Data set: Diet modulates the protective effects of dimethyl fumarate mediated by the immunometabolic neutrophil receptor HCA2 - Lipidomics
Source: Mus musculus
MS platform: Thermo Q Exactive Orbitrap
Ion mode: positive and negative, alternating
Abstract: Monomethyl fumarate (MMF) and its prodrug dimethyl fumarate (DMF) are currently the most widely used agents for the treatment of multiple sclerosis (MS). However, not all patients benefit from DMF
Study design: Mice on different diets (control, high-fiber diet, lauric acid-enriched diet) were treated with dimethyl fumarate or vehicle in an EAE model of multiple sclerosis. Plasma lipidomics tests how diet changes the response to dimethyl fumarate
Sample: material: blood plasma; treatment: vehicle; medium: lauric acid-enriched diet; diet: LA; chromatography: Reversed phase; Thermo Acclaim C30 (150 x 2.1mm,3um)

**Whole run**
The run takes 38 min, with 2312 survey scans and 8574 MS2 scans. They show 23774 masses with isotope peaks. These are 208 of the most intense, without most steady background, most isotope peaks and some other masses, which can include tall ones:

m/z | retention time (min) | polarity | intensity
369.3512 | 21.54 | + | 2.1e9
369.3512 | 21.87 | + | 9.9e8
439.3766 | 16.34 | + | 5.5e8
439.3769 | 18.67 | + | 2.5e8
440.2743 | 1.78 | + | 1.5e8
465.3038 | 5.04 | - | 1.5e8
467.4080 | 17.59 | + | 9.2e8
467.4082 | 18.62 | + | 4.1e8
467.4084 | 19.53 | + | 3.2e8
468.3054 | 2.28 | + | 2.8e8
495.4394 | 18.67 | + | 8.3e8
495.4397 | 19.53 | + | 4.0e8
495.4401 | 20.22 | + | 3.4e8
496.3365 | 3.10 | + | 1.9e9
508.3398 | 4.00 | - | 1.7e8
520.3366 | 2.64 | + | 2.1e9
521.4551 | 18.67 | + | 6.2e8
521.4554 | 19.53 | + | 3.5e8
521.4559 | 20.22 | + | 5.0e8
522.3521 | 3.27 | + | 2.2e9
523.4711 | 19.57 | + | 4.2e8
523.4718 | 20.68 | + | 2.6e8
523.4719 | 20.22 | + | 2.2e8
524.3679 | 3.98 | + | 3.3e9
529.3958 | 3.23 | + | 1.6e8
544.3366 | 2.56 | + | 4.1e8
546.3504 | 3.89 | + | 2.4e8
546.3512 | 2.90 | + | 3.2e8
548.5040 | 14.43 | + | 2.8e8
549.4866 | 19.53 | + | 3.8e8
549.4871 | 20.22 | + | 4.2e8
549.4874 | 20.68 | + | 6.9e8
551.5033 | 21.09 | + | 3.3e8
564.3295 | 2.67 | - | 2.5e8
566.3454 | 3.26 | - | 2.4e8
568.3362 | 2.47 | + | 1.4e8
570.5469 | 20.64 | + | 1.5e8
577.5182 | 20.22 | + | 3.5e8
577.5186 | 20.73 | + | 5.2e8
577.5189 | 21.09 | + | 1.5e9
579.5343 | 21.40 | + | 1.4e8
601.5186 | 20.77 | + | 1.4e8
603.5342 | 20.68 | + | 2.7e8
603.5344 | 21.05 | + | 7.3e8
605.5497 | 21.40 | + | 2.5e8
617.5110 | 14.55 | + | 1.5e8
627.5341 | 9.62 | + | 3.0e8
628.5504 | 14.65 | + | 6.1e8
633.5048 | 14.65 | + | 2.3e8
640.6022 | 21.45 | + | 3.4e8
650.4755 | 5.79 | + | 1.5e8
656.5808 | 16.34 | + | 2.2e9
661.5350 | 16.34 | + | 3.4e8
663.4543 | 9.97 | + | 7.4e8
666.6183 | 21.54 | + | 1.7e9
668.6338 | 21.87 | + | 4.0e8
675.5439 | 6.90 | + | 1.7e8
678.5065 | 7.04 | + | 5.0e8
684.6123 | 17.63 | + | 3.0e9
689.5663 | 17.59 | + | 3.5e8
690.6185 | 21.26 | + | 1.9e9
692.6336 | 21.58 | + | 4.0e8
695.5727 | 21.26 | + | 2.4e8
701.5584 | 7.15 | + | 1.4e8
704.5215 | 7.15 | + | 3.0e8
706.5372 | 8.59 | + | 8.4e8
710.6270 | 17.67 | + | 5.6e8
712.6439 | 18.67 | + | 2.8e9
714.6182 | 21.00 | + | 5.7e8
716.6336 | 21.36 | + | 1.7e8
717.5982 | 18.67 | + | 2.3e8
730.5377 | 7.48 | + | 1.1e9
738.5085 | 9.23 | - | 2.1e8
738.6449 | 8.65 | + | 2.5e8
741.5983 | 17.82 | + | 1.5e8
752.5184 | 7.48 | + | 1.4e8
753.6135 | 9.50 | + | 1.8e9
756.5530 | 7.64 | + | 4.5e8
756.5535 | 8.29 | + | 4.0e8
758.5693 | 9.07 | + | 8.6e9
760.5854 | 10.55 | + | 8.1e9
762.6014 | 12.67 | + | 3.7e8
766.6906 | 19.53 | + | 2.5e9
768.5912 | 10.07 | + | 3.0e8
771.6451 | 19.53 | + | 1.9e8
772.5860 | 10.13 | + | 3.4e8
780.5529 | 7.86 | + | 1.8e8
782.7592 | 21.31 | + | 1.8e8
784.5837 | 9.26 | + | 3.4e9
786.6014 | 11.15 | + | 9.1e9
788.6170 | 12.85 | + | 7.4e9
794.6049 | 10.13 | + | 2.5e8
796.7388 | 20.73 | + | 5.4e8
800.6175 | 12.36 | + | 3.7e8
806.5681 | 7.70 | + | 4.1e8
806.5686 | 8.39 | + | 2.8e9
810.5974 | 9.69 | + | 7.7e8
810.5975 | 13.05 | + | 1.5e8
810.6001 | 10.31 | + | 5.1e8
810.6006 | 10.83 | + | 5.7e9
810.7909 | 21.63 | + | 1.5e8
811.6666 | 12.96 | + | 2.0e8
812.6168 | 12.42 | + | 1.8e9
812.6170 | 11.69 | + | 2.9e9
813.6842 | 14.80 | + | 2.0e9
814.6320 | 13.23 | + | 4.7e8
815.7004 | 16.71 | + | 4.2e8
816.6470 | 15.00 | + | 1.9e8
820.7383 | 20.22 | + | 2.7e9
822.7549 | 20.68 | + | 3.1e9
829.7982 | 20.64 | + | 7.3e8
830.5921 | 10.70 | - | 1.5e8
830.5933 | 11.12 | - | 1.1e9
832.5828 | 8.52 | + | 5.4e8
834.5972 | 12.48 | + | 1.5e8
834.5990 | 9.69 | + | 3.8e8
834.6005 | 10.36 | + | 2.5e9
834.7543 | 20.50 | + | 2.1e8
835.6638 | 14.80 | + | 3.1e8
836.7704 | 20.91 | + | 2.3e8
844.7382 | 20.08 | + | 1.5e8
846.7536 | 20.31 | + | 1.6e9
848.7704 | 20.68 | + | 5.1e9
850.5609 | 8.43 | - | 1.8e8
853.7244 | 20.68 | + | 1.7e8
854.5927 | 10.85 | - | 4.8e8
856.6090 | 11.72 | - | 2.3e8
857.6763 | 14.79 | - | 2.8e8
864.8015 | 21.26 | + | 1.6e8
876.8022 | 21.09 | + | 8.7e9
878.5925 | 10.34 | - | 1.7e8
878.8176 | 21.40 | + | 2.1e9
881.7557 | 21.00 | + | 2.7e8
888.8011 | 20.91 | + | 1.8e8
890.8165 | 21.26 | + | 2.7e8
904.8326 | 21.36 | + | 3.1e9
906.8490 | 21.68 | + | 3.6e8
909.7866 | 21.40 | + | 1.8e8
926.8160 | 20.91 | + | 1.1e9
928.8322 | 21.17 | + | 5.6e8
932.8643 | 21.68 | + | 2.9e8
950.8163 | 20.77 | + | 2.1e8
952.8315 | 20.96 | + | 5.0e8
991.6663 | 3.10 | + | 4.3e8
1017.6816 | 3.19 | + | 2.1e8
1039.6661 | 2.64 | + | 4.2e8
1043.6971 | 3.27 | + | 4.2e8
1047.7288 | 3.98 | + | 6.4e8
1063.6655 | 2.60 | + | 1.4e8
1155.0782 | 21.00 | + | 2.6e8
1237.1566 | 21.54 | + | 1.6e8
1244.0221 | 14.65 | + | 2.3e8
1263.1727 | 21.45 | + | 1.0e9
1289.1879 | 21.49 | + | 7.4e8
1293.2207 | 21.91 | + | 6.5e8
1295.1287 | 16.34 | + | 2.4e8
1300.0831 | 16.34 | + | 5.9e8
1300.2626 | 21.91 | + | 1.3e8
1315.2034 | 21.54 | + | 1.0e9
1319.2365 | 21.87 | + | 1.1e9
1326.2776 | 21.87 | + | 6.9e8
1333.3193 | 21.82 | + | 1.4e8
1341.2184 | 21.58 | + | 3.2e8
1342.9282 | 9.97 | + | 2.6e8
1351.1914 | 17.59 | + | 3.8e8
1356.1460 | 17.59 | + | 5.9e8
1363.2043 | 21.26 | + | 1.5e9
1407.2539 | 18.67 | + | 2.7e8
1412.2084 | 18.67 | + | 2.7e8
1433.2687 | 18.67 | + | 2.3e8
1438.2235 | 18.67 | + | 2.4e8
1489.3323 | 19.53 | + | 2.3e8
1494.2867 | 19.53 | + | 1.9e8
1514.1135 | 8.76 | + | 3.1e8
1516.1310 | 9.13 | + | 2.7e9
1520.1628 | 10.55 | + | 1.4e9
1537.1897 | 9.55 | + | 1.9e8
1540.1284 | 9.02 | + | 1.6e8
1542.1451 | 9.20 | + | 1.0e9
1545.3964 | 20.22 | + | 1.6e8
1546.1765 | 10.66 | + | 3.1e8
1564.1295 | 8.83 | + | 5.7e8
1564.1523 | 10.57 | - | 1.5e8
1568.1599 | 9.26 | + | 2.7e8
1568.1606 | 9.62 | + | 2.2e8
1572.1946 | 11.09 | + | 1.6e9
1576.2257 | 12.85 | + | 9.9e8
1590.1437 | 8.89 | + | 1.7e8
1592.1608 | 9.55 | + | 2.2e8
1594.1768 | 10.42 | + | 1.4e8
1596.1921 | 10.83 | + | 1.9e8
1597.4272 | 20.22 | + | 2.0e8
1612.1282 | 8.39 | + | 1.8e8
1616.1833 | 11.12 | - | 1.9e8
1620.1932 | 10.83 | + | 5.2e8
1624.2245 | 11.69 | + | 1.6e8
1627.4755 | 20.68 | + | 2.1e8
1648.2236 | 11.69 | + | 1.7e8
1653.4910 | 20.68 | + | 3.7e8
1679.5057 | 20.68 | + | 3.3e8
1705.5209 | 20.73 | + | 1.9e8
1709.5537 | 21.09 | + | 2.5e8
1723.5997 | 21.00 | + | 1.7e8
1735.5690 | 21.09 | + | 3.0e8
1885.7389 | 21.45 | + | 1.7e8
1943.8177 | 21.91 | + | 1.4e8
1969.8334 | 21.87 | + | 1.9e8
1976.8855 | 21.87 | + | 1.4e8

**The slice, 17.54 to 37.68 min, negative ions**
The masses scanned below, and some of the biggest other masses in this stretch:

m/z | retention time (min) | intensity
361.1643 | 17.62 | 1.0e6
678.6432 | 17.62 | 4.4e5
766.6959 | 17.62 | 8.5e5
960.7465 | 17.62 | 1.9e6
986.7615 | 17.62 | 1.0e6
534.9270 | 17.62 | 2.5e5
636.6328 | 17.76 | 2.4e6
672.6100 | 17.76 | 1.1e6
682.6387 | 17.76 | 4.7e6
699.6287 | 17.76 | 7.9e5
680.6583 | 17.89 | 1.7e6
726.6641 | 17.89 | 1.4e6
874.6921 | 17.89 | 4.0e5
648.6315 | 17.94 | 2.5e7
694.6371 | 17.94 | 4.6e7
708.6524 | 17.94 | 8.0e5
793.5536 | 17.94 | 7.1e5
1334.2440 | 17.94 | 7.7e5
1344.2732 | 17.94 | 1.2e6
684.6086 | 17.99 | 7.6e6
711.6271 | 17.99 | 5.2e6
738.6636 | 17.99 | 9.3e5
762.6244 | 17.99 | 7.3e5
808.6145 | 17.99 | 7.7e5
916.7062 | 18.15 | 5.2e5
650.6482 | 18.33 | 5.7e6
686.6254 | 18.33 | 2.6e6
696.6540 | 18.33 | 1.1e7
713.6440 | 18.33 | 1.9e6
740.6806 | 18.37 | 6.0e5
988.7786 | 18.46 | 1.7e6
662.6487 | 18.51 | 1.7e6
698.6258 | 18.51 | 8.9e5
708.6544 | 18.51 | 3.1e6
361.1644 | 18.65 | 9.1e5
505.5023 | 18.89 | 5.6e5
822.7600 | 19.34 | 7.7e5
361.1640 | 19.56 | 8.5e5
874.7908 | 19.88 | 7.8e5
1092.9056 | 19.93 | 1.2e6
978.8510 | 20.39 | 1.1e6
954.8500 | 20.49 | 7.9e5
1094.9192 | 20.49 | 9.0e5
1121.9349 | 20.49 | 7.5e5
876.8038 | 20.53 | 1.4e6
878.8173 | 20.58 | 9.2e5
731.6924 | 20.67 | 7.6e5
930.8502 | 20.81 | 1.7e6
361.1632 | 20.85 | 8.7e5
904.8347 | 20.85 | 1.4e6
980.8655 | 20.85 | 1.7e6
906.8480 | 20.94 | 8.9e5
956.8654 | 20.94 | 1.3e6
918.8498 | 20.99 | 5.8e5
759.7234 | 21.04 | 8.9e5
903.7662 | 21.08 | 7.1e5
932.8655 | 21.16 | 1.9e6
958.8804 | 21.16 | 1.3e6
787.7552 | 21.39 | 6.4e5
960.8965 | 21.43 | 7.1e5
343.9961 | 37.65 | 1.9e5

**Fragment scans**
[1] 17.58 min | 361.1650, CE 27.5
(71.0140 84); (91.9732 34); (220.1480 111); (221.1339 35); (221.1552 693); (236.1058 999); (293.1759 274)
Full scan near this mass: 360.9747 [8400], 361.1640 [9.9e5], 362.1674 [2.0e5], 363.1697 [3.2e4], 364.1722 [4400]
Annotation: Formula only (level 4): C20H26O6, [M-H]-.
Peak formulas, by exact mass: 71.0140 = C3H3O2-; 221.1552 = C14H21O2-

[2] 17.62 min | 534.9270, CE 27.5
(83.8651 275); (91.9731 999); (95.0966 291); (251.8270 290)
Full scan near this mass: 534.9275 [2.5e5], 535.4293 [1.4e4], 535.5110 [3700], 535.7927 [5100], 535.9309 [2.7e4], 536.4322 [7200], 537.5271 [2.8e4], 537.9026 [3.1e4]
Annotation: Likely inorganic or metal-containing ion. Estimated probability 0.65.

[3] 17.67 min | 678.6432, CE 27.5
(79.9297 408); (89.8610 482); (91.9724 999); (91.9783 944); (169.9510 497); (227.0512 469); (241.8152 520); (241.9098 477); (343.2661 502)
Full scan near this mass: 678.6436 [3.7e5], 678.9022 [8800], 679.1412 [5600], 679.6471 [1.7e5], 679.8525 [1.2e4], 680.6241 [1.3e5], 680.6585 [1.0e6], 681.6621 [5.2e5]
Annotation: Likely inorganic or metal-containing ion. Estimated probability 0.65.

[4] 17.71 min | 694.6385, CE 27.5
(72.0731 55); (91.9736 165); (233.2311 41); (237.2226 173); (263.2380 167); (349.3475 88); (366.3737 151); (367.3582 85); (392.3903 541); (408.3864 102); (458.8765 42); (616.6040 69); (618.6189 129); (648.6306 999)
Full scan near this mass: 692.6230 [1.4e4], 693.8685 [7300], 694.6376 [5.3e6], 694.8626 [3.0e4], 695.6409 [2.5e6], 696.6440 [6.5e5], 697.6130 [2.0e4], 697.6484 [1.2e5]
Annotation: The ion is C43H84NO5-. Estimated probability 1.00. Likely class: Sphingolipids.
Peak formulas, by exact mass: 237.2226 = C16H29O-; 263.2380 = C18H31O-; 349.3475 = C24H45O-; 366.3737 = C24H48NO-; 367.3582 = C24H47O2-; 392.3903 = C26H50NO-; 408.3864 = C26H50NO2-; 616.6040 = C41H78NO2- loss of C2H6O3; 618.6189 = C41H80NO2- loss of C2H4O3; 648.6306 = C42H82NO3- loss of CH2O2

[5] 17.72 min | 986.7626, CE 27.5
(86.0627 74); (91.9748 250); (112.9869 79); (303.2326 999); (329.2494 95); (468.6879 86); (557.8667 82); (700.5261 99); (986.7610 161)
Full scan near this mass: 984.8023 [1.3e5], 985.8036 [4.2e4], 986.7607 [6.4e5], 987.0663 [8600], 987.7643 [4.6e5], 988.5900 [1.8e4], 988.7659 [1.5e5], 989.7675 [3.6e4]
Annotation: A weak lead: HexCer 52:6;O2, C58H103NO8, [M+HCOO]-. This scan alone may not settle the call. Estimated probability 0.67.
Peak formulas, by exact mass: 86.0627 = C4H8NO-; 303.2326 = C20H31O2-; 329.2494 = C22H33O2-; 986.7610 = precursor

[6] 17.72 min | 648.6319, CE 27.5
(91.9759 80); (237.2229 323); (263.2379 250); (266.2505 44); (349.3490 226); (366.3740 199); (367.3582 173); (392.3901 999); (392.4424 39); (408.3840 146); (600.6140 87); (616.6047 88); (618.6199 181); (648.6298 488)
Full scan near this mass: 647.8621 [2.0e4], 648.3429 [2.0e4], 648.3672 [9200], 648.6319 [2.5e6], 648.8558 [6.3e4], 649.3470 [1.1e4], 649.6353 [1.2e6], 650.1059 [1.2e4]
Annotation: Appears at about the same time as scan 4, and together they fit one molecule, C42H83NO3, as [M+HCOO]- there and [M-H]- here. [M-H]- of C42H83NO3. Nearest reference: Cer 42:1;O2; the fit is partial. Sum composition; the individual chains are not resolved. Compound class: ceramide.
Peak formulas, by exact mass: 237.2229 = C16H29O-; 263.2379 = C18H31O-; 266.2505 = C17H32NO-; 349.3490 = C24H45O-; 366.3740 = C24H48NO-; 367.3582 = C24H47O2-; 392.3901 = C26H50NO-; 408.3840 = C26H50NO2-; 648.6298 = precursor

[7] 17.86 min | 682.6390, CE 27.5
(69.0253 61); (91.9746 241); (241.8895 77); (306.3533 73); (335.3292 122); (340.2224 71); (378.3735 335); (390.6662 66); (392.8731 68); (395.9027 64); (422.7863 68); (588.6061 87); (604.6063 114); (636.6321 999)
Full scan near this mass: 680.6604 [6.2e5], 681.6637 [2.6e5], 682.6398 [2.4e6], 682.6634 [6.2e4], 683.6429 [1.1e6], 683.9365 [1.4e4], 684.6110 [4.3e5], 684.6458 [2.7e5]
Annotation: The ion is C42H84NO5-. Estimated probability 1.00. Likely class: Sphingolipids.
Peak formulas, by exact mass: 378.3735 = C25H48NO-; 588.6061 = C40H78NO- loss of C2H6O4; 604.6063 = C40H78NO2- loss of C2H6O3; 636.6321 = C41H82NO3- loss of CH2O2

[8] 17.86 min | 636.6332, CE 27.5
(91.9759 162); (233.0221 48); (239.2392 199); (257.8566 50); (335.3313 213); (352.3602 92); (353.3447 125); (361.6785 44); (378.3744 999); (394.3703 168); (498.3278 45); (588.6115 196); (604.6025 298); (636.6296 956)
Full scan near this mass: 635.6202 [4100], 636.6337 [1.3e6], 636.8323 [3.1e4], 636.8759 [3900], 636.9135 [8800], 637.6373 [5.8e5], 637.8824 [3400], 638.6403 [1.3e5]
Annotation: Appears at about the same time as scan 7, and together they fit one molecule, C41H83NO3, as [M+HCOO]- there and [M-H]- here. The ion is then C41H82NO3-.
Peak formulas, by exact mass: 239.2392 = C16H31O-; 335.3313 = C23H43O-; 352.3602 = C23H46NO-; 353.3447 = C23H45O2-; 378.3744 = C25H48NO-; 394.3703 = C25H48NO2-; 588.6115 = C40H78NO- loss of CH4O2; 604.6025 = C40H78NO2- loss of CH4O; 636.6296 = precursor

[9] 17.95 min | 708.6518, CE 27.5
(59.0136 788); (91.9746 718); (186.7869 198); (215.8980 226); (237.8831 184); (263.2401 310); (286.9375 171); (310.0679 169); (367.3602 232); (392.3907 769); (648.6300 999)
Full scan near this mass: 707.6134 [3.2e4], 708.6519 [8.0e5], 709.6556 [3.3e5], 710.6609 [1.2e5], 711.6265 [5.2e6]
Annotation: The ion is C44H86NO5-. Estimated probability 1.00. Likely class: Sphingolipids.
Peak formulas, by exact mass: 59.0136 = C2H3O2-; 263.2401 = C18H31O-; 367.3602 = C24H47O2-; 392.3907 = C26H50NO-; 648.6300 = C42H82NO3- loss of C2H4O2

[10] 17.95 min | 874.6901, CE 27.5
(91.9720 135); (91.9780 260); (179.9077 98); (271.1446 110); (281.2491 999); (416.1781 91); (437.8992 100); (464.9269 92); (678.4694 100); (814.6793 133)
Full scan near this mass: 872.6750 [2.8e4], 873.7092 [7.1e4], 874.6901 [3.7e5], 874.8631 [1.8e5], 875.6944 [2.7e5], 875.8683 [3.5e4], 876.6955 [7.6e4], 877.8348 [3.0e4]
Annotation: Ion formula probably C49H97NO9P-. Estimated probability 0.65.
Peak formulas, by exact mass: 281.2491 = C18H33O2-; 678.4694 = C35H69NO9P-

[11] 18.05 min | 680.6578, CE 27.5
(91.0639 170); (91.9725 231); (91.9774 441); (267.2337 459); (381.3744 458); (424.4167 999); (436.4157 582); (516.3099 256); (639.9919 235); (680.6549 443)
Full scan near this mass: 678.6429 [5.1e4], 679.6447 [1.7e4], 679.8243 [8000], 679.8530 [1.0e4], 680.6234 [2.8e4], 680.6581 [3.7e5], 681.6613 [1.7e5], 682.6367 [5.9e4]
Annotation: A weak lead: Cer 43:0;O3, C43H87NO4, [M-H]-. Estimated probability 0.55.
Peak formulas, by exact mass: 267.2337 = C17H31O2-; 381.3744 = C25H49O2-; 424.4167 = C27H54NO2-; 436.4157 = C28H54NO2-; 680.6549 = precursor

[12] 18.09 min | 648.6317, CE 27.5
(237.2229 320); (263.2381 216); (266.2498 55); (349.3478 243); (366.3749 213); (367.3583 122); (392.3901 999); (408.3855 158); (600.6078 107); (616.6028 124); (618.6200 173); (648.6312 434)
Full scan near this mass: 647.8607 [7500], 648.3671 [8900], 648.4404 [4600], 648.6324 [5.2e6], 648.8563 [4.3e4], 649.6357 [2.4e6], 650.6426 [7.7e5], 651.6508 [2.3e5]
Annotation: This mass peaks at the same time as that of scan 4, and together they fit one molecule, C42H83NO3, as [M+HCOO]- there and [M-H]- here. [M-H]- of Cer 42:1;O2, C42H83NO3; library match, given at the level the spectrum supports. (ceramide).
Peak formulas, by exact mass: 237.2229 = C16H29O-; 263.2381 = C18H31O-; 266.2498 = C17H32NO-; 349.3478 = C24H45O-; 366.3749 = C24H48NO-; 367.3583 = C24H47O2-; 392.3901 = C26H50NO-; 408.3855 = C26H50NO2-; 616.6028 = C41H78NO2- loss of CH4O; 648.6312 = precursor

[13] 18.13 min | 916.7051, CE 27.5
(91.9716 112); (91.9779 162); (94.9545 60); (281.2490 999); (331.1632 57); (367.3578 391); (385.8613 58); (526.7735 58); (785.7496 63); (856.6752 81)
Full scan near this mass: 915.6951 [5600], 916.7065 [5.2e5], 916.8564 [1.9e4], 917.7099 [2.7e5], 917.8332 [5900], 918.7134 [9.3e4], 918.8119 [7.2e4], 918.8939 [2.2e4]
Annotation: [M+HCOO]- of PC 18:1_24:0, C50H98NO8P (rule-based lipid annotation).
Peak formulas, by exact mass: 94.9545 = O4P-; 281.2490 = C18H33O2-; 367.3578 = C24H47O2-

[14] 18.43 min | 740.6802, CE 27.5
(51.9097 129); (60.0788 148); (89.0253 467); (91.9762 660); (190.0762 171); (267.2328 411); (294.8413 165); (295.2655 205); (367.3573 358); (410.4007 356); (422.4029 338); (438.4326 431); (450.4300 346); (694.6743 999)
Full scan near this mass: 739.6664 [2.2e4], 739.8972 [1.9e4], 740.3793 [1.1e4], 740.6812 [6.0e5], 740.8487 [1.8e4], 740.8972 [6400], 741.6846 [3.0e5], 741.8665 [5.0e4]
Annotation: The ion is C45H90NO6-. Estimated probability 0.98. Likely class: Sphingolipids.
Peak formulas, by exact mass: 89.0253 = C3H5O3-; 267.2328 = C17H31O2-; 295.2655 = C19H35O2-; 367.3573 = C24H47O2-; 410.4007 = C26H52NO2-; 422.4029 = C27H52NO2-; 438.4326 = C28H56NO2-; 450.4300 = C29H56NO2-; 694.6743 = C44H88NO4- loss of CH2O2

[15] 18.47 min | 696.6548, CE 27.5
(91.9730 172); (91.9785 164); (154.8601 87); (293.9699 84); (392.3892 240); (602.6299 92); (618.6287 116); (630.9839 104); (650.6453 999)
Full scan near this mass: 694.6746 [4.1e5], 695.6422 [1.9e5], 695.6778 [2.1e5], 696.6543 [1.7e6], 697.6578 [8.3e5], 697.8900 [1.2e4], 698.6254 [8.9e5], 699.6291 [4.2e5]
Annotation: The ion is C43H86NO5-. Estimated probability 0.95. Likely class: Sphingolipids. This ion alone may not settle the call.
Peak formulas, by exact mass: 392.3892 = C26H50NO-; 602.6299 = C41H80NO- loss of C2H6O4; 650.6453 = C42H84NO3- loss of CH2O2

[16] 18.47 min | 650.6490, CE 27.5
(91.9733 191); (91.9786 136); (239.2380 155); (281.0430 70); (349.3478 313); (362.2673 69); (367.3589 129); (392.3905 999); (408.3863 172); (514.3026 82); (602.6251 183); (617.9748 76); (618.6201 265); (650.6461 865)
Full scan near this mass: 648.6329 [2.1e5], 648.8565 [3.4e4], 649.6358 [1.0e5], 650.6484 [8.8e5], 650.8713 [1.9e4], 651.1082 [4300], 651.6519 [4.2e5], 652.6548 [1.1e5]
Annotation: Comes out with scan 15, and together they fit one molecule, C42H85NO3, as [M+HCOO]- there and [M-H]- here. A weak lead: Cer 42:0;O2, C42H85NO3, [M-H]-. Estimated probability 0.53.
Peak formulas, by exact mass: 239.2380 = C16H31O-; 349.3478 = C24H45O-; 367.3589 = C24H47O2-; 392.3905 = C26H50NO-; 408.3863 = C26H50NO2-; 602.6251 = C41H80NO- loss of CH4O2; 618.6201 = C41H80NO2- loss of CH4O; 650.6461 = precursor

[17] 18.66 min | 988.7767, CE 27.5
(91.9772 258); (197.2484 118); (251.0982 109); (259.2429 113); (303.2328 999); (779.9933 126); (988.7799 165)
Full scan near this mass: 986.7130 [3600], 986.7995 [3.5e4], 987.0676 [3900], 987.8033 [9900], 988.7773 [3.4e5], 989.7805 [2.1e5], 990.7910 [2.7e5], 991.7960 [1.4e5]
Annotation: C59H107NO8P-; most likely C59H108NO8P as [M-H]-. No structure assigned. Estimated probability 0.85.
Peak formulas, by exact mass: 259.2429 = C19H31-; 303.2328 = C20H31O2-; 988.7799 = precursor
Possible structures for C59H108NO8P [M-H]- (probability): CCCCCC=CCC=CCC=CCC=CCCCC(=O)OC(COC=CCCCCCCCCCCCCCC)COP(=O)(O)OCCNC(=O)CCCCCCCCCCCCCCCCC 0.10; CCC=CCC=CCC=CCC=CCCCCCCC(=O)OC(COC=CCCCCCCCCCCCCCCCCCC)COP(=O)(O)OCCNC(=O)CCCCCCCCCCCCC 0.06; CCCCCC=CCC=CCC=CCC=CCCCC(=O)OC(COC=CCCCCCCCCCCCCCCCC)COP(=O)(O)OCCNC(=O)CCCCCCCCCCCCCCC 0.05; CCC=CCC=CCC=CCC=CCCCCCCC(=O)OC(COC=CCCCCCCCCCCCCCCCCCCCCCCCC)COP(=O)(O)OCCNC(=O)CCCCCCC 0.05; CCC=CCC=CCC=CCC=CCCCCCCC(=O)OC(COC=CCCCCCCCCCCCCCCCCCCCC)COP(=O)(O)OCCNC(=O)CCCCCCCCCCC 0.04; something else 0.70

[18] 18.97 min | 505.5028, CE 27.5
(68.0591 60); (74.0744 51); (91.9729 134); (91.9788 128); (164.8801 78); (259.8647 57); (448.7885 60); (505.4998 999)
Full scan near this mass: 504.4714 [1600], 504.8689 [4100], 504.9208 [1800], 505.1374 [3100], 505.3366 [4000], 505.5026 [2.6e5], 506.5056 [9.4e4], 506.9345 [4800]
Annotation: Likely inorganic or metal-containing ion. Estimated probability 0.65.

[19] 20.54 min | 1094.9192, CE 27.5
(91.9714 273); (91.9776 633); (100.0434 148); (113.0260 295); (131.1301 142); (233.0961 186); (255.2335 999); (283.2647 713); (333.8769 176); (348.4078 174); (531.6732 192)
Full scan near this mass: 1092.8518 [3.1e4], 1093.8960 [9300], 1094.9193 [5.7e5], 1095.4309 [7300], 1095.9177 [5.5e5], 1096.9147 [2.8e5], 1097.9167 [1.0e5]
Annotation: Low-mass fragments fit 131.1301 C5H15N4-, 113.0260 C5H5O3-. Often a marker: 113.0260 (hexuronic acid or hexose fragment); isomers are possible.

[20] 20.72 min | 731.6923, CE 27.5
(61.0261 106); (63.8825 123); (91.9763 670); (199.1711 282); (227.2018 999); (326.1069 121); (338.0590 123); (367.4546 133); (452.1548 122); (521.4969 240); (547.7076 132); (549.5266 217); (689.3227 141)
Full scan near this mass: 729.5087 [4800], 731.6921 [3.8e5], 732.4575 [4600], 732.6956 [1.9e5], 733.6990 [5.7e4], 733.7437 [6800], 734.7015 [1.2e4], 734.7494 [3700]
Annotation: Ion formula probably C48H91O4-. Estimated probability 0.74.
Peak formulas, by exact mass: 199.1711 = C12H23O2-; 227.2018 = C14H27O2-; 521.4969 = C34H65O3-; 549.5266 = C36H69O3-

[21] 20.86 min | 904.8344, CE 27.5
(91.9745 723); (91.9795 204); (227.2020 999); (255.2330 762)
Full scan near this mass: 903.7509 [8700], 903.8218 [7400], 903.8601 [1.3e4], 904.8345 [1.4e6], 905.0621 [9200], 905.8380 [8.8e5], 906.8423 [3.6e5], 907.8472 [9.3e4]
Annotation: Ion formula probably C57H110NO6-. Estimated probability 0.59.
Peak formulas, by exact mass: 227.2020 = C14H27O2-; 255.2330 = C16H31O2-

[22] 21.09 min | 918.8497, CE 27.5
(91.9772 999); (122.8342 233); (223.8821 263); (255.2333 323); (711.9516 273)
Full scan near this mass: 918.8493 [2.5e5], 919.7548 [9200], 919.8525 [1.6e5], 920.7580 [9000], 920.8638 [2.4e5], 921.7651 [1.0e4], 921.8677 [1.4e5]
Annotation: Ion formula probably C58H112NO6-. Some main peaks are unassigned, so the spectrum may be mixed.

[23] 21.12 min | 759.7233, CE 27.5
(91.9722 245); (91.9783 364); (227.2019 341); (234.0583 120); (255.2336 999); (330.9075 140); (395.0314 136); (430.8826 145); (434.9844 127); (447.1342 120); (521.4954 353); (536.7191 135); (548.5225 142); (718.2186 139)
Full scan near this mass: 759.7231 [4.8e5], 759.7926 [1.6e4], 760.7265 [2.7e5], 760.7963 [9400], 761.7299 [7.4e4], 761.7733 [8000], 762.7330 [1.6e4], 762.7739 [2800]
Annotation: Ion formula probably C50H95O4-. Estimated probability 0.65.
Peak formulas, by exact mass: 227.2019 = C14H27O2-; 255.2336 = C16H31O2-; 521.4954 = C34H65O3-

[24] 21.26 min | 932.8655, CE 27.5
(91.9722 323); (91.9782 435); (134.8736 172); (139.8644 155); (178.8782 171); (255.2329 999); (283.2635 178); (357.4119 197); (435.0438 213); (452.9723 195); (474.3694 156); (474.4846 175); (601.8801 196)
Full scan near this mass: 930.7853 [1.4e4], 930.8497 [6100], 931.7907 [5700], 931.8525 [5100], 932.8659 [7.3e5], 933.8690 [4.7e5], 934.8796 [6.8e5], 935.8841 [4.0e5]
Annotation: Ion formula probably C59H114NO6-. Some main peaks are unassigned, so the spectrum may be mixed.

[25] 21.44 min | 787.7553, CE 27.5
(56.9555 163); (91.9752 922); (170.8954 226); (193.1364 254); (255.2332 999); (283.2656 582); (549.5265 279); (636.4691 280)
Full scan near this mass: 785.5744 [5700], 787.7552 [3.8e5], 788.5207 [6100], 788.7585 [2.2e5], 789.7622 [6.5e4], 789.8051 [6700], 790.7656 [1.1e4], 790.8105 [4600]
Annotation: Ion formula probably C52H99O4-.
Peak formulas, by exact mass: 255.2332 = C16H31O2-; 283.2656 = C18H35O2-; 549.5265 = C36H69O3-

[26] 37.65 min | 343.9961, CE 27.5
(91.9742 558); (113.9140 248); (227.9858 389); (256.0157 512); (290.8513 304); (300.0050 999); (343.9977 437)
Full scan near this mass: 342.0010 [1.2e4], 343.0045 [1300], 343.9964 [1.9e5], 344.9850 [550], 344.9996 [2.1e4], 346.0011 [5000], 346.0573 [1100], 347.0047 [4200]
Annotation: Tentative formulas, best first: C7H11N3O9PS-, score 0.16.

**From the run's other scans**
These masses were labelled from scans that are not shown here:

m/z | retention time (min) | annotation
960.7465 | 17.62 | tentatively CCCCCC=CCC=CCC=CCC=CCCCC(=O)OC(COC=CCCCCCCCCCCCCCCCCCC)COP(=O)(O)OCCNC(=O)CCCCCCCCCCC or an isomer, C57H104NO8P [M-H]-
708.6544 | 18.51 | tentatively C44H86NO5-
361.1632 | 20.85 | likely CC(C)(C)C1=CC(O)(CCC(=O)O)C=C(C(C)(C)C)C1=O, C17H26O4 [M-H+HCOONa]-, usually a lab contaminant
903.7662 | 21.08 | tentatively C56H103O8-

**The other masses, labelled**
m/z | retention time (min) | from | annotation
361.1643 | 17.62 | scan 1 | probably C20H26O6 [M-H]-
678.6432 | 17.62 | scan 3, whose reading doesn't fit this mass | not assigned
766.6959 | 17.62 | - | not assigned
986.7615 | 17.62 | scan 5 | tentatively HexCer 52:6;O2, C58H103NO8 [M+HCOO]-
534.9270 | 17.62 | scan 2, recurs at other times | probably an inorganic or metal-containing ion (perhaps background, or a peak's tail)
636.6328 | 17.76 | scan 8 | probably C41H83NO3 [M-H]-
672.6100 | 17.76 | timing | probably [M+Cl]- of the molecule that gives 636.6328 (C41H83NO3)
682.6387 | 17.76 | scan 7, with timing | probably [M+HCOO]- of the molecule that gives 636.6328 (C41H83NO3)
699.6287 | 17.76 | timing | probably [M+NO3]- of the molecule that gives 636.6328 (C41H83NO3)
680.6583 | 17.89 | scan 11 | tentatively Cer 43:0;O3, C43H87NO4 [M-H]-
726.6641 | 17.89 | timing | probably [M+HCOO]- of the molecule that gives 680.6583 (tentatively Cer 43:0;O3)
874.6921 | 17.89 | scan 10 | tentatively C49H97NO9P-
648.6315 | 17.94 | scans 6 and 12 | putatively Cer 42:1;O2, C42H83NO3 [M-H]-
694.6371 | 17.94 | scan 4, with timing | probably [M+HCOO]- of the molecule that gives 648.6315 (putatively Cer 42:1;O2)
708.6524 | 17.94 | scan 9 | C44H86NO5-
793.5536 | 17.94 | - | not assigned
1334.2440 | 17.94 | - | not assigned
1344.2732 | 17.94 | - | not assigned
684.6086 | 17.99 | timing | probably [M+Cl]- of the molecule that gives 648.6315 (putatively Cer 42:1;O2)
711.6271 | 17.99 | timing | probably [M+NO3]- of the molecule that gives 648.6315 (putatively Cer 42:1;O2)
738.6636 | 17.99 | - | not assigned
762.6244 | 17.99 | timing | probably [M+CF3COO]- of the molecule that gives 648.6315 (putatively Cer 42:1;O2)
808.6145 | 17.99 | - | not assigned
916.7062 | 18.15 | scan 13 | PC 18:1_24:0, C50H98NO8P [M+HCOO]-
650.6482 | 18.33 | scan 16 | tentatively Cer 42:0;O2, C42H85NO3 [M-H]-
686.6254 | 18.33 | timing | probably [M+Cl]- of the molecule that gives 650.6482 (tentatively Cer 42:0;O2)
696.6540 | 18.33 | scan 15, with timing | probably [M+HCOO]- of the molecule that gives 650.6482 (tentatively Cer 42:0;O2)
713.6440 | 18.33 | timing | probably [M+NO3]- of the molecule that gives 650.6482 (tentatively Cer 42:0;O2)
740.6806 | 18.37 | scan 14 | C45H90NO6-
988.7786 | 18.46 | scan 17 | probably C59H108NO8P [M-H]-
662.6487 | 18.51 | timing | probably [M-H]- of the molecule that gives 708.6544 (tentatively C43H85NO3)
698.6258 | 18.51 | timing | probably [M+Cl]- of the molecule that gives 708.6544 (tentatively C43H85NO3)
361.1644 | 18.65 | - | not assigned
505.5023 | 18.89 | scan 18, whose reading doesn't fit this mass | not assigned
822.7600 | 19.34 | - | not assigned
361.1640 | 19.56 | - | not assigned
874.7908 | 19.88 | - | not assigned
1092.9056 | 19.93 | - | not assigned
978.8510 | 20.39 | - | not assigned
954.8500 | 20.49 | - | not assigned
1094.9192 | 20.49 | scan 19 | not assigned
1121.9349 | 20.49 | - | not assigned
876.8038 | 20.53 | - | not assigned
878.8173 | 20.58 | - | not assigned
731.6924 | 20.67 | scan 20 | tentatively C48H91O4-
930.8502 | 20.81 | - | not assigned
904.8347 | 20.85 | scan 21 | tentatively C57H110NO6-
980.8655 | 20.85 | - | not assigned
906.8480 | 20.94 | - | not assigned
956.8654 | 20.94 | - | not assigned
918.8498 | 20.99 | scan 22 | tentatively C58H112NO6- (the spectrum may be mixed)
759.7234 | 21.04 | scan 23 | tentatively C50H95O4-
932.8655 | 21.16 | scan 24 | tentatively C59H114NO6- (the spectrum may be mixed)
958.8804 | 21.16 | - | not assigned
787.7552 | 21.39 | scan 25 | tentatively C52H99O4-
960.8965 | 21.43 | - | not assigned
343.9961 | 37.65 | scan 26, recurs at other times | not assigned (perhaps background, or a peak's tail)

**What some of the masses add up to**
- At 17.76 min, 4 masses probably come from one molecule, C41H83NO3: 636.6328 [M-H]-, 682.6387 [M+HCOO]-, 672.6100 [M+Cl]- and 699.6287 [M+NO3]-.
- At 17.89 min, 2 masses probably come from one molecule, tentatively Cer 43:0;O3 (C43H87NO4): 680.6583 [M-H]- and 726.6641 [M+HCOO]-.
- At 17.94 min, 5 masses probably come from one molecule, putatively Cer 42:1;O2 (C42H83NO3): 648.6315 [M-H]-, 694.6371 [M+HCOO]-, 684.6086 [M+Cl]-, 711.6271 [M+NO3]- and 762.6244 [M+CF3COO]-.
- At 18.33 min, 4 masses probably come from one molecule, tentatively Cer 42:0;O2 (C42H85NO3): 650.6482 [M-H]-, 696.6540 [M+HCOO]-, 686.6254 [M+Cl]- and 713.6440 [M+NO3]-.
- At 18.51 min, 3 masses probably come from one molecule, C43H85NO3: 708.6544 [M+HCOO]-, 662.6487 [M-H]- and 698.6258 [M+Cl]-.